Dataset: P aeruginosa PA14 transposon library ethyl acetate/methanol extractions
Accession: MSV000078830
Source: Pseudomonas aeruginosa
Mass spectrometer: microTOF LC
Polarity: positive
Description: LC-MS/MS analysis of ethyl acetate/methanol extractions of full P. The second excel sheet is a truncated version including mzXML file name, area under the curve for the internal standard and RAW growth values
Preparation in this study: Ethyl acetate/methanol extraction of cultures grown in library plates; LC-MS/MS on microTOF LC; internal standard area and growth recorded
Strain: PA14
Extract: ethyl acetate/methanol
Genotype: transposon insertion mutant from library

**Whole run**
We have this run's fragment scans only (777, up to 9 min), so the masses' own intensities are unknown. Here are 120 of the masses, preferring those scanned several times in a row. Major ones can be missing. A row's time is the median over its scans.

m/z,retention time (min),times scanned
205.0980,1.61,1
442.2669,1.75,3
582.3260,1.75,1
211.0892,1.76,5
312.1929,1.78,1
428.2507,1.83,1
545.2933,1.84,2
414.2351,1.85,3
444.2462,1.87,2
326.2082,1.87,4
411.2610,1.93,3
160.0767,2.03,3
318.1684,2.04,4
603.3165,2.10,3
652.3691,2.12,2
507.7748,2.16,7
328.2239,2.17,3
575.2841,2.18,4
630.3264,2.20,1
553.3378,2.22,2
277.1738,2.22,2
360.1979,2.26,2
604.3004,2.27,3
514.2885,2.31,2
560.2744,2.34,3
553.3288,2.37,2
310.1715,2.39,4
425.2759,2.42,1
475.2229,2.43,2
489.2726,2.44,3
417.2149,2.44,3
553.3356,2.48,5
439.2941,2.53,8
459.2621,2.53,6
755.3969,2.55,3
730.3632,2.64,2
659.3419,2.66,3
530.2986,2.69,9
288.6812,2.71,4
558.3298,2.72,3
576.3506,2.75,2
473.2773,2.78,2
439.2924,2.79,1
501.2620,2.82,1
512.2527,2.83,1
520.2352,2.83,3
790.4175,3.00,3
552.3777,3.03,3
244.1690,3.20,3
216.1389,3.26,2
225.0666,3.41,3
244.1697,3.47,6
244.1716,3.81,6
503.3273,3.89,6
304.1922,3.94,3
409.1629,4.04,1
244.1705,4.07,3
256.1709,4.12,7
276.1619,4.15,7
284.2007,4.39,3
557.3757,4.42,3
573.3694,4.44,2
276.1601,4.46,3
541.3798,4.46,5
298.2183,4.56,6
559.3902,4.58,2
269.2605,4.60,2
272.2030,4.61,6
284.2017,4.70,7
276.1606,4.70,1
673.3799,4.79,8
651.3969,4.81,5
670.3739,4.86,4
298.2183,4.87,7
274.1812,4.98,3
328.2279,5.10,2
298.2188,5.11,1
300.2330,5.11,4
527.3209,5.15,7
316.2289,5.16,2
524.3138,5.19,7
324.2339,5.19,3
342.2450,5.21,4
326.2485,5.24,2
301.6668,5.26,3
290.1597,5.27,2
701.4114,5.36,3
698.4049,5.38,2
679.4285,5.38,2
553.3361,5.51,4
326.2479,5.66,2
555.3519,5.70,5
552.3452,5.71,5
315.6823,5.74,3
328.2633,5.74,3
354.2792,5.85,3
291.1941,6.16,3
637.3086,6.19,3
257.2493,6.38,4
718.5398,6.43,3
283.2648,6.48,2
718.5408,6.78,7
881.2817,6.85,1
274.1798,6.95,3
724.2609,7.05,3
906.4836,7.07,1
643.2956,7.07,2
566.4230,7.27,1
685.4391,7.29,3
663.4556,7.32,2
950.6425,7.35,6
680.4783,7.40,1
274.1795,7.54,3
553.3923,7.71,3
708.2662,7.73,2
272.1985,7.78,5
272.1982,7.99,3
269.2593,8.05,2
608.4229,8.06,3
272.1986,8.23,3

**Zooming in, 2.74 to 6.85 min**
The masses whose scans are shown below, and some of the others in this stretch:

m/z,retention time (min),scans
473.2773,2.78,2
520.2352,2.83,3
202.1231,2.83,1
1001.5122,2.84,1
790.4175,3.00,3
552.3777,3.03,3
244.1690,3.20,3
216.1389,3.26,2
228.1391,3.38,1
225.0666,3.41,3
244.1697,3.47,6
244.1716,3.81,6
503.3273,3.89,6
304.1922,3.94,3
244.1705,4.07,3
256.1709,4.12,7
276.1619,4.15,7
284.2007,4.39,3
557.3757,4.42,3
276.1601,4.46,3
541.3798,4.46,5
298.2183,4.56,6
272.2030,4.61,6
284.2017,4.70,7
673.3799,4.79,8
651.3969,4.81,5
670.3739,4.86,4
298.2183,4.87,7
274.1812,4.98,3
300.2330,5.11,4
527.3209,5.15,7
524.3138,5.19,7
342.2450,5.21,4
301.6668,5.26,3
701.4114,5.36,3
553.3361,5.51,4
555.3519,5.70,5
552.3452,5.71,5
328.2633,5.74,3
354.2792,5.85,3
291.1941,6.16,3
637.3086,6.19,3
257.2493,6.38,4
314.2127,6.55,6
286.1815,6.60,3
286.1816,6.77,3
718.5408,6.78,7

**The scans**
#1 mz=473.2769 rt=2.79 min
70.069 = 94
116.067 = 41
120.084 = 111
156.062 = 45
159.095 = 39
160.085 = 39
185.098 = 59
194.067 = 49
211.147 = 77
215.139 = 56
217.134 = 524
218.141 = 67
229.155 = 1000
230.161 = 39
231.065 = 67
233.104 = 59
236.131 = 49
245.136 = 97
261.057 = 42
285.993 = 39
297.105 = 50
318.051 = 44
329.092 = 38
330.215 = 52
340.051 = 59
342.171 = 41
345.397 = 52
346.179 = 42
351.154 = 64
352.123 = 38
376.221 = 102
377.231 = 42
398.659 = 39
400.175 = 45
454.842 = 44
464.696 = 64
C25H37N4O5+; most likely C25H36N4O5 as [M+H]+. No structure assigned. Likely class: Polypeptides. This scan alone may not settle the call.
Chance of each structure for C25H36N4O5 [M+H]+: CCC(C)C(NC(=O)C1CCCN1C(=O)C(Cc1ccccc1)NC(=O)C1CCCN1)C(=O)O (in silico): 0.17 | CC(C)CC(NC(=O)C1CCCN1C(=O)C(Cc1ccccc1)NC(=O)C1CCCN1)C(=O)O (in silico): 0.03 | other: 0.80
Assigned peaks: 376.221 = C20H30N3O4+ | 342.171 = C20H24NO4+ | 245.136 = C12H21O5+ | 233.104 = C11H13N4O2+ | 229.155 = C11H21N2O3+ | 217.134 = C13H17N2O+ | 215.139 = C10H19N2O3+ | 211.147 = C16H19+ | 185.098 = C13H13O+

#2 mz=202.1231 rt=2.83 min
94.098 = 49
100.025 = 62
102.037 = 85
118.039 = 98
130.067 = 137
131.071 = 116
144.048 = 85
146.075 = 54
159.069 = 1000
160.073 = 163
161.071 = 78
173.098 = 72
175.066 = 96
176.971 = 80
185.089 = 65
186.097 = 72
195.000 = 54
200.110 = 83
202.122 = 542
C13H16NO+; most likely C13H15NO as [M+H]+. No structure assigned.
Chance of each structure for C13H15NO [M+H]+: 2-butyl-1H-quinolin-4-one, CCCCc1cc(=O)c2ccccc2[nH]1: 0.43 | 2-(2-methylpropyl)-1H-quinolin-4-one, CC(C)Cc1cc(=O)c2ccccc2[nH]1: 0.03 | other: 0.54
Assigned peaks: 202.122 = precursor | 173.098 = C12H13O+

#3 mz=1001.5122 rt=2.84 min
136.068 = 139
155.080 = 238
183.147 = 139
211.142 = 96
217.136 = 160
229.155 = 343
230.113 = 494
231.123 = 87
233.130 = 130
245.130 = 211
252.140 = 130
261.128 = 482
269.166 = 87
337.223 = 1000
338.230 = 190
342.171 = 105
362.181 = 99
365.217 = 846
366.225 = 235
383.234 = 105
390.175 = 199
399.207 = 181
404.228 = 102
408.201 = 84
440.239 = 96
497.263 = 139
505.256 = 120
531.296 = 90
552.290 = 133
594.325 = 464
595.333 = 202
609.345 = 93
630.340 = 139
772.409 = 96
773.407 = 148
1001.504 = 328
Best ion formula, uncertain: C50H69N10O12+.
Chance of each structure for C50H68N10O12 [M+H]+: CCC(C)C(NC(=O)C1CCCN1C(=O)CNC(=O)C1CCCN1C(=O)C(Cc1ccccc1)NC(=O)C1CCCN1C(=O)C(N)Cc1ccc(O)cc1)C(=O)N1CCCC1C(=O)NC(CC(N)=O)C(=O)O: 0.20 | other: 0.80
Assigned peaks: 1001.504 = precursor | 217.136 = C13H17N2O+

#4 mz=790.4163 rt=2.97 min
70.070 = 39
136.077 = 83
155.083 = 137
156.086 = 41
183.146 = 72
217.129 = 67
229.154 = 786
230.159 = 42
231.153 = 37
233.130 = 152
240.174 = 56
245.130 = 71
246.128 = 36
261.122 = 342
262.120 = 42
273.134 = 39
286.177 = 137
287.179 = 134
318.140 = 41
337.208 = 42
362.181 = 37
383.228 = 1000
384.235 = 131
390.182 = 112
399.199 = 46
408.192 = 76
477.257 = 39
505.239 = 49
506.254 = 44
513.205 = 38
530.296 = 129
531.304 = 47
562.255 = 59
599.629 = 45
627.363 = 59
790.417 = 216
[M+H]+ of C41H55N7O9; probably CCC(C)C(NC(=O)C1CCCN1C(=O)CNC(=O)C1CCCN1C(=O)C(Cc1ccccc1)NC(=O)C1CCCN1C(=O)C(N)Cc1ccc(O)cc1)C(=O)O or a near isomer.
Assigned peaks: 790.417 = precursor | 240.174 = C17H22N+ | 229.154 = C11H21N2O3+ | 217.129 = C8H17N4O3+ | 155.083 = C7H11N2O2+ | 136.077 = C8H10NO+

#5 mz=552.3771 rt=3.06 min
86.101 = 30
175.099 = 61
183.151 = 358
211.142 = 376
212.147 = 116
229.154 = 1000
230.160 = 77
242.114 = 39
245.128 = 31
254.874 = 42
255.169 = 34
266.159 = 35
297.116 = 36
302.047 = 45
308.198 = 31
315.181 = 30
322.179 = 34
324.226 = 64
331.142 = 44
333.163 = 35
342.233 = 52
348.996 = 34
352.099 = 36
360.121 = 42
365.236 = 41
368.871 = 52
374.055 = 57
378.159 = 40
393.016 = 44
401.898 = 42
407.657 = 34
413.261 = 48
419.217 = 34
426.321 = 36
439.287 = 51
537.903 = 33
C28H50N5O6+; most likely C28H49N5O6 as [M+H]+. No structure assigned.
Chance of each structure for C28H49N5O6 [M+H]+: CC(C)CC(N)C(=O)N1CCCC1C(=O)NC(CC(C)C)C(=O)N1CCCC1C(=O)NC(CC(C)C)C(=O)O: 0.15 | CCC(C)C(N)C(=O)N1CCCC1C(=O)NC(C(=O)N1CCCC1C(=O)NC(C(=O)O)C(C)CC)C(C)CC (in silico): 0.03 | other: 0.82
Assigned peaks: 439.287 = C22H39N4O5+ | 413.261 = C21H37N2O6+ | 342.233 = C12H32N5O6+ | 230.160 = C9H20N5O2+ | 229.154 = C11H21N2O3+ | 183.151 = C10H19N2O+

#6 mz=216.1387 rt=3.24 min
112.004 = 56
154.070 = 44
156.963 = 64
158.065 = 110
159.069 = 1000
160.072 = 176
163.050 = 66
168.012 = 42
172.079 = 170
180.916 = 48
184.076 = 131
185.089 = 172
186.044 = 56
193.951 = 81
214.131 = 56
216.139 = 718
Best ion formula, uncertain: C14H18NO+. This scan alone may not settle the call.

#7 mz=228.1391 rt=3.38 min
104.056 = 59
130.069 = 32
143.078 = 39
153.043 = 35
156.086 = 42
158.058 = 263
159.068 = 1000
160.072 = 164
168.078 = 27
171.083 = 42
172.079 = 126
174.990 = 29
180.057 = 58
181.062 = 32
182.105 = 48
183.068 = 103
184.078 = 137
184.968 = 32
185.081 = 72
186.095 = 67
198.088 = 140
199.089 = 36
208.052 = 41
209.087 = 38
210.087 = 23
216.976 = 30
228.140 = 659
C15H18NO+; most likely C15H17NO as [M+H]+. No structure assigned.
Chance of each structure for C15H17NO [M+H]+: 2-[(E)-3-methylpent-2-enyl]-1H-quinolin-4-one, CCC(C)=CCc1cc(=O)c2ccccc2[nH]1: 0.11 | other: 0.89
Assigned peaks: 228.140 = precursor | 184.078 = C12H10NO+ | 158.058 = C10H8NO+

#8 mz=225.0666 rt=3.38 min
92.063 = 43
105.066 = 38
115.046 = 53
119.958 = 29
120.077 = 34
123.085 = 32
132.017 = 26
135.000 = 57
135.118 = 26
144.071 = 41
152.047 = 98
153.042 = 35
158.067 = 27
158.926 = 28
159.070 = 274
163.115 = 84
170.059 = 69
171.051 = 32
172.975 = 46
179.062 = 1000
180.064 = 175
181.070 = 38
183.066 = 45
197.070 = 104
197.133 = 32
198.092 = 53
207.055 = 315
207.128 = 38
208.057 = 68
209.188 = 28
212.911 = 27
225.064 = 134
Likely phenazine-1-carboxylic acid, O=C(O)c1cccc2nc3ccccc3nc12 (C13H8N2O2, [M+H]+). Likely class: Diazanaphthalenes. This scan alone may not settle the call.
Chance of each structure for C13H8N2O2 [M+H]+: phenazine-1-carboxylic acid, O=C(O)c1cccc2nc3ccccc3nc12: 0.86 | other: 0.14
Assigned peaks: 225.064 = precursor | 207.055 = C13H7N2O+ | 197.070 = C12H9N2O+ | 179.062 = C12H7N2+ | 170.059 = C11H8NO+

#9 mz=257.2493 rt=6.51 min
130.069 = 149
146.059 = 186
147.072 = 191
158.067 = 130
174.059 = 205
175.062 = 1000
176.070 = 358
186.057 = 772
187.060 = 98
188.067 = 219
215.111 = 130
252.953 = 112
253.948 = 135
Best ion formula, uncertain: C16H33O2+. This scan alone may not settle the call. Some main peaks are unassigned, so the spectrum may be mixed.

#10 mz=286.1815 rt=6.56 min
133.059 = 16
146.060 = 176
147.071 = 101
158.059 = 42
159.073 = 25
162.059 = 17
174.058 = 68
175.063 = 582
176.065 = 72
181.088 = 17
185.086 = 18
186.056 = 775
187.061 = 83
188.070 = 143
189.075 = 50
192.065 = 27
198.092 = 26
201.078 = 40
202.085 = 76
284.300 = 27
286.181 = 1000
Probably not a sample metabolite as such: calcium adduct ion, CaC15H29NNa+.

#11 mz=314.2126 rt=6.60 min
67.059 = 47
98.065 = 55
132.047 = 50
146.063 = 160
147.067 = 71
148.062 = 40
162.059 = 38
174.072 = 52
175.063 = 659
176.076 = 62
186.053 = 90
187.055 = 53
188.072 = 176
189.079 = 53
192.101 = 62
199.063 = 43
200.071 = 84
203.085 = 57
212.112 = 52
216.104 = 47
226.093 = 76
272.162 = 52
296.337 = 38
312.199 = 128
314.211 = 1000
Best ion formula, uncertain: C20H28NO2+. Likely class: Quinolines and derivatives.
Chance of each structure for C20H27NO2 [M+H]+: 1-hydroxy-2-[(Z)-undec-4-enyl]quinolin-4-one, CCCCCCC=CCCCc1cc(=O)c2ccccc2n1O: 0.16 | other: 0.84
Assigned peaks: 314.211 = precursor | 272.162 = C17H22NO2+ | 216.104 = C13H14NO2+ | 200.071 = C12H10NO2+ | 192.101 = C11H14NO2+ | 188.072 = C11H10NO2+

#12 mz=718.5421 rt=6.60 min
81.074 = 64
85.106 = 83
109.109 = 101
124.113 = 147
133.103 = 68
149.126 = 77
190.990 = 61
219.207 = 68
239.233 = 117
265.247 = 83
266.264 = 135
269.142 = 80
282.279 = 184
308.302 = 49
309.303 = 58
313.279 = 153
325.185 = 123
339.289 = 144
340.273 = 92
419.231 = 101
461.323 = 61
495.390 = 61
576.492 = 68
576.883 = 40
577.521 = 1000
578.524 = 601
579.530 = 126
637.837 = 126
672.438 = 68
C39H77NO8P+; most likely C39H76NO8P as [M+H]+. No structure assigned. Likely class: Glycerophospholipids.
Assigned peaks: 578.524 = C33H73NO4P+ | 577.521 = C37H69O4+ | 339.289 = C21H39O3+ | 282.279 = C18H36NO+ | 124.113 = C8H14N+

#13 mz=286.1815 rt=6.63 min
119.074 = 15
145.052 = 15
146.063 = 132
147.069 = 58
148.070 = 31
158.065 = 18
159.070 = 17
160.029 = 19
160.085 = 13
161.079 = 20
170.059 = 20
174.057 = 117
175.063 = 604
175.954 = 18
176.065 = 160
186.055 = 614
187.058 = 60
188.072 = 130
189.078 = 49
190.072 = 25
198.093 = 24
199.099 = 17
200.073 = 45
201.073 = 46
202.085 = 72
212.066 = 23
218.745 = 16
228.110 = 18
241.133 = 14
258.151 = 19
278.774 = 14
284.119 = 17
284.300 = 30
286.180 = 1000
Probably not a sample metabolite as such: calcium adduct ion, CaC15H29NNa+.

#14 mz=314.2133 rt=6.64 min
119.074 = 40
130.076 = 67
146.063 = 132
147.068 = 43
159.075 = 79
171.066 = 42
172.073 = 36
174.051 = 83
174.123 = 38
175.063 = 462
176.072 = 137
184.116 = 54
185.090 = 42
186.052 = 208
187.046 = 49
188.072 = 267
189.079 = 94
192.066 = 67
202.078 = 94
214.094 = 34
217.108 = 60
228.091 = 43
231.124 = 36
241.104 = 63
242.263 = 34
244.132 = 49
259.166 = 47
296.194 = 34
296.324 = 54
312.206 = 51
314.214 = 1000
C20H28NO2+; most likely C20H27NO2 as [M+H]+. No structure assigned. Likely class: Quinolines and derivatives.
Chance of each structure for C20H27NO2 [M+H]+: 1-hydroxy-2-[(Z)-undec-4-enyl]quinolin-4-one, CCCCCCC=CCCCc1cc(=O)c2ccccc2n1O: 0.19 | 2-((Z)-undec-4'-enyl)-4-hydroxyquinoline N-oxide, CCCCCCC=CCCCc1cc(O)c2ccccc2[n+]1[O-]: 0.03 | other: 0.78
Assigned peaks: 259.166 = C17H23O2+ | 244.132 = C15H18NO2+ | 188.072 = C11H10NO2+ | 176.072 = C10H10NO2+

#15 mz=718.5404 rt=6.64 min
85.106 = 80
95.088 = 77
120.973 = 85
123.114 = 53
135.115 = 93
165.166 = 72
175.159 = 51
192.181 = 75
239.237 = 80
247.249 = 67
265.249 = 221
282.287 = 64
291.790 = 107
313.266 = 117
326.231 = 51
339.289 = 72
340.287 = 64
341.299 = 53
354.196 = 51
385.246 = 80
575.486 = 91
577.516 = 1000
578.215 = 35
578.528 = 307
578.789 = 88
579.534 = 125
C39H77NO8P+; most likely C39H76NO8P as [M+H]+. No structure assigned. Likely class: Glycerophospholipids.
Assigned peaks: 579.534 = C37H71O4+ | 578.528 = C33H73NO4P+ | 577.516 = C37H69O4+ | 340.287 = C20H38NO3+ | 339.289 = C21H39O3+ | 326.231 = C18H32NO4+ | 239.237 = C16H31O+ | 165.166 = C12H21+

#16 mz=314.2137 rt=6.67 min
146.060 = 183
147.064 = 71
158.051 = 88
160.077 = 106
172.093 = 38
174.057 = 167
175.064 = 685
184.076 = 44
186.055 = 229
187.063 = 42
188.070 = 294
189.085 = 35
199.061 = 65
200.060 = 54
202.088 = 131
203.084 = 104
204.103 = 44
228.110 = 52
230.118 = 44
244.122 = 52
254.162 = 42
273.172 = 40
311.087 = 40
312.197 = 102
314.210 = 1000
C20H28NO2+; most likely C20H27NO2 as [M+H]+. No structure assigned. Likely class: Quinolines and derivatives.
Chance of each structure for C20H27NO2 [M+H]+: CCCCCCCCC=CCc1[nH]c2ccccc2c(=O)c1O (in silico): 0.15 | 1-hydroxy-2-[(Z)-undec-4-enyl]quinolin-4-one, CCCCCCC=CCCCc1cc(=O)c2ccccc2n1O: 0.04 | other: 0.81
Assigned peaks: 314.210 = precursor | 230.118 = C14H16NO2+ | 204.103 = C12H14NO2+ | 202.088 = C12H12NO2+ | 188.070 = C11H10NO2+ | 186.055 = C11H8NO2+ | 184.076 = C12H10NO+ | 160.077 = C10H10NO+ | 146.060 = C9H8NO+

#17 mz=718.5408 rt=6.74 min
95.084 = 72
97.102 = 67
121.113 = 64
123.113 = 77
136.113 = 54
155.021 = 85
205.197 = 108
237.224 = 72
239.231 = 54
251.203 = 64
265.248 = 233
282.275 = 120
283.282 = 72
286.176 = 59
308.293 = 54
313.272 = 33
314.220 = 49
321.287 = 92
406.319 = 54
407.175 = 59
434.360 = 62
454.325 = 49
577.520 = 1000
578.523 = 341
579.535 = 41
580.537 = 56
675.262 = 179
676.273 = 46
C39H77NO8P+; most likely C39H76NO8P as [M+H]+. No structure assigned. Likely class: Glycerophospholipids.
Assigned peaks: 579.535 = C37H71O4+ | 577.520 = C37H69O4+ | 454.325 = C22H49NO6P+ | 308.293 = C20H38NO+ | 286.176 = C11H29NO5P+ | 251.203 = C16H27O2+ | 237.224 = C16H29O+ | 205.197 = C15H25+ | 136.113 = C9H14N+ | 97.102 = C7H13+ | 95.084 = C7H11+

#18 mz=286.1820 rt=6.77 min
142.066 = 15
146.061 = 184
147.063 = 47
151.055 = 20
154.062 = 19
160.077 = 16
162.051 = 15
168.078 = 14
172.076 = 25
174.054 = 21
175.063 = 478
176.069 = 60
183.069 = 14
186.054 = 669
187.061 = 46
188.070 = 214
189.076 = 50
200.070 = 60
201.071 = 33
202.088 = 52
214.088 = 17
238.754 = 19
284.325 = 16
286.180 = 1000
Probably not a sample metabolite as such: calcium adduct ion, CaC15H29NNa+.

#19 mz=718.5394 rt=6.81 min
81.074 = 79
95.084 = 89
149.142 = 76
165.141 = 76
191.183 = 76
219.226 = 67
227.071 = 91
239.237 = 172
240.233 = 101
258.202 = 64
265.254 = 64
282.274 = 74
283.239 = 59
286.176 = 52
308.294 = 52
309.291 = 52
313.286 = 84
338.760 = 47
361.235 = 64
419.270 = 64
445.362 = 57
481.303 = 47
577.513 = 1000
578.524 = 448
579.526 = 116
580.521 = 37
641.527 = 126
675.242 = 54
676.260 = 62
C39H77NO8P+; most likely C39H76NO8P as [M+H]+. No structure assigned. Likely class: Glycerophospholipids.
Assigned peaks: 641.527 = C38H74O5P+ | 578.524 = C33H73NO4P+ | 361.235 = C22H33O4+ | 313.286 = C23H37+ | 308.294 = C20H38NO+ | 286.176 = C11H29NO5P+ | 283.239 = C21H31+ | 265.254 = C18H33O+ | 240.233 = C15H30NO+ | 239.237 = C16H31O+ | 227.071 = C14H11O3+ | 95.084 = C7H11+

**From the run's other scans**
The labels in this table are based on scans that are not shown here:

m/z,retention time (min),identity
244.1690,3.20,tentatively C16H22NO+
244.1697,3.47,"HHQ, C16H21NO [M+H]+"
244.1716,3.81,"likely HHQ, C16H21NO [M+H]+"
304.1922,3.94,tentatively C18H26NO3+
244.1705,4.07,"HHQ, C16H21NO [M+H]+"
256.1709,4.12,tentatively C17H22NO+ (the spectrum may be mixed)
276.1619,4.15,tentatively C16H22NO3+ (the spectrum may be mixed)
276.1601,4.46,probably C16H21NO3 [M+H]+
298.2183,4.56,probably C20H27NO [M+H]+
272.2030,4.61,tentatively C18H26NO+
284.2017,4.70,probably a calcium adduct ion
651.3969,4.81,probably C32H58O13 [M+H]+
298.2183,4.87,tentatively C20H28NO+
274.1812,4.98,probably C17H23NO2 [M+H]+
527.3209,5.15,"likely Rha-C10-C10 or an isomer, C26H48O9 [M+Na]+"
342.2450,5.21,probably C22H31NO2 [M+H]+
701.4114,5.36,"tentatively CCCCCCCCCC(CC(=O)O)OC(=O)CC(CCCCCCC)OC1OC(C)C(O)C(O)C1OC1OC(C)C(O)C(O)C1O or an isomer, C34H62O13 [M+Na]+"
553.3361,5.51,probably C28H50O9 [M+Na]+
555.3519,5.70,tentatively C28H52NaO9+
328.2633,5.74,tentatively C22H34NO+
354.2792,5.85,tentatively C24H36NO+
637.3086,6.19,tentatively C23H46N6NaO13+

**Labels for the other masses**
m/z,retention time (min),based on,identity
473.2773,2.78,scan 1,probably C25H36N4O5 [M+H]+
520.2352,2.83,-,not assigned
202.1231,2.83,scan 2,probably C13H15NO [M+H]+
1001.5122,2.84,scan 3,tentatively C50H69N10O12+
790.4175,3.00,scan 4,"likely CCC(C)C(NC(=O)C1CCCN1C(=O)CNC(=O)C1CCCN1C(=O)C(Cc1ccccc1)NC(=O)C1CCCN1C(=O)C(N)Cc1ccc(O)cc1)C(=O)O or an isomer, C41H55N7O9 [M+H]+"
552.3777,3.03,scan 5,probably C28H49N5O6 [M+H]+
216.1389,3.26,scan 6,tentatively C14H18NO+
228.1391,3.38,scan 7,probably C15H17NO [M+H]+
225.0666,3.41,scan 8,"likely phenazine-1-carboxylic acid, C13H8N2O2 [M+H]+"
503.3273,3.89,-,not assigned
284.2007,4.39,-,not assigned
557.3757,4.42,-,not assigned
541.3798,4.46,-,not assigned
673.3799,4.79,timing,probably [M+Na]+ of the molecule that gives 651.3969 (C32H58O13)
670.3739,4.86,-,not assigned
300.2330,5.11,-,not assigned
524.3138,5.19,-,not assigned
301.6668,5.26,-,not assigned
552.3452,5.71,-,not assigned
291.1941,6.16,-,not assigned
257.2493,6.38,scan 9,tentatively C16H33O2+ (the spectrum may be mixed)
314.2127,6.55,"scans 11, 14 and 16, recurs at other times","probably C20H27NO2 [M+H]+ (perhaps background, or a peak's tail)"
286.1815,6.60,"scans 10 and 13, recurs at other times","probably a calcium adduct ion (perhaps background, or a peak's tail)"
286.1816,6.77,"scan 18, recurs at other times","probably a calcium adduct ion (perhaps background, or a peak's tail)"
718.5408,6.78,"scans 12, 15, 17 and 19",probably C39H76NO8P [M+H]+

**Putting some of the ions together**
- At 4.81 min, 2 masses probably come from one molecule, C32H58O13: 651.3969 [M+H]+ and 673.3799 [M+Na]+.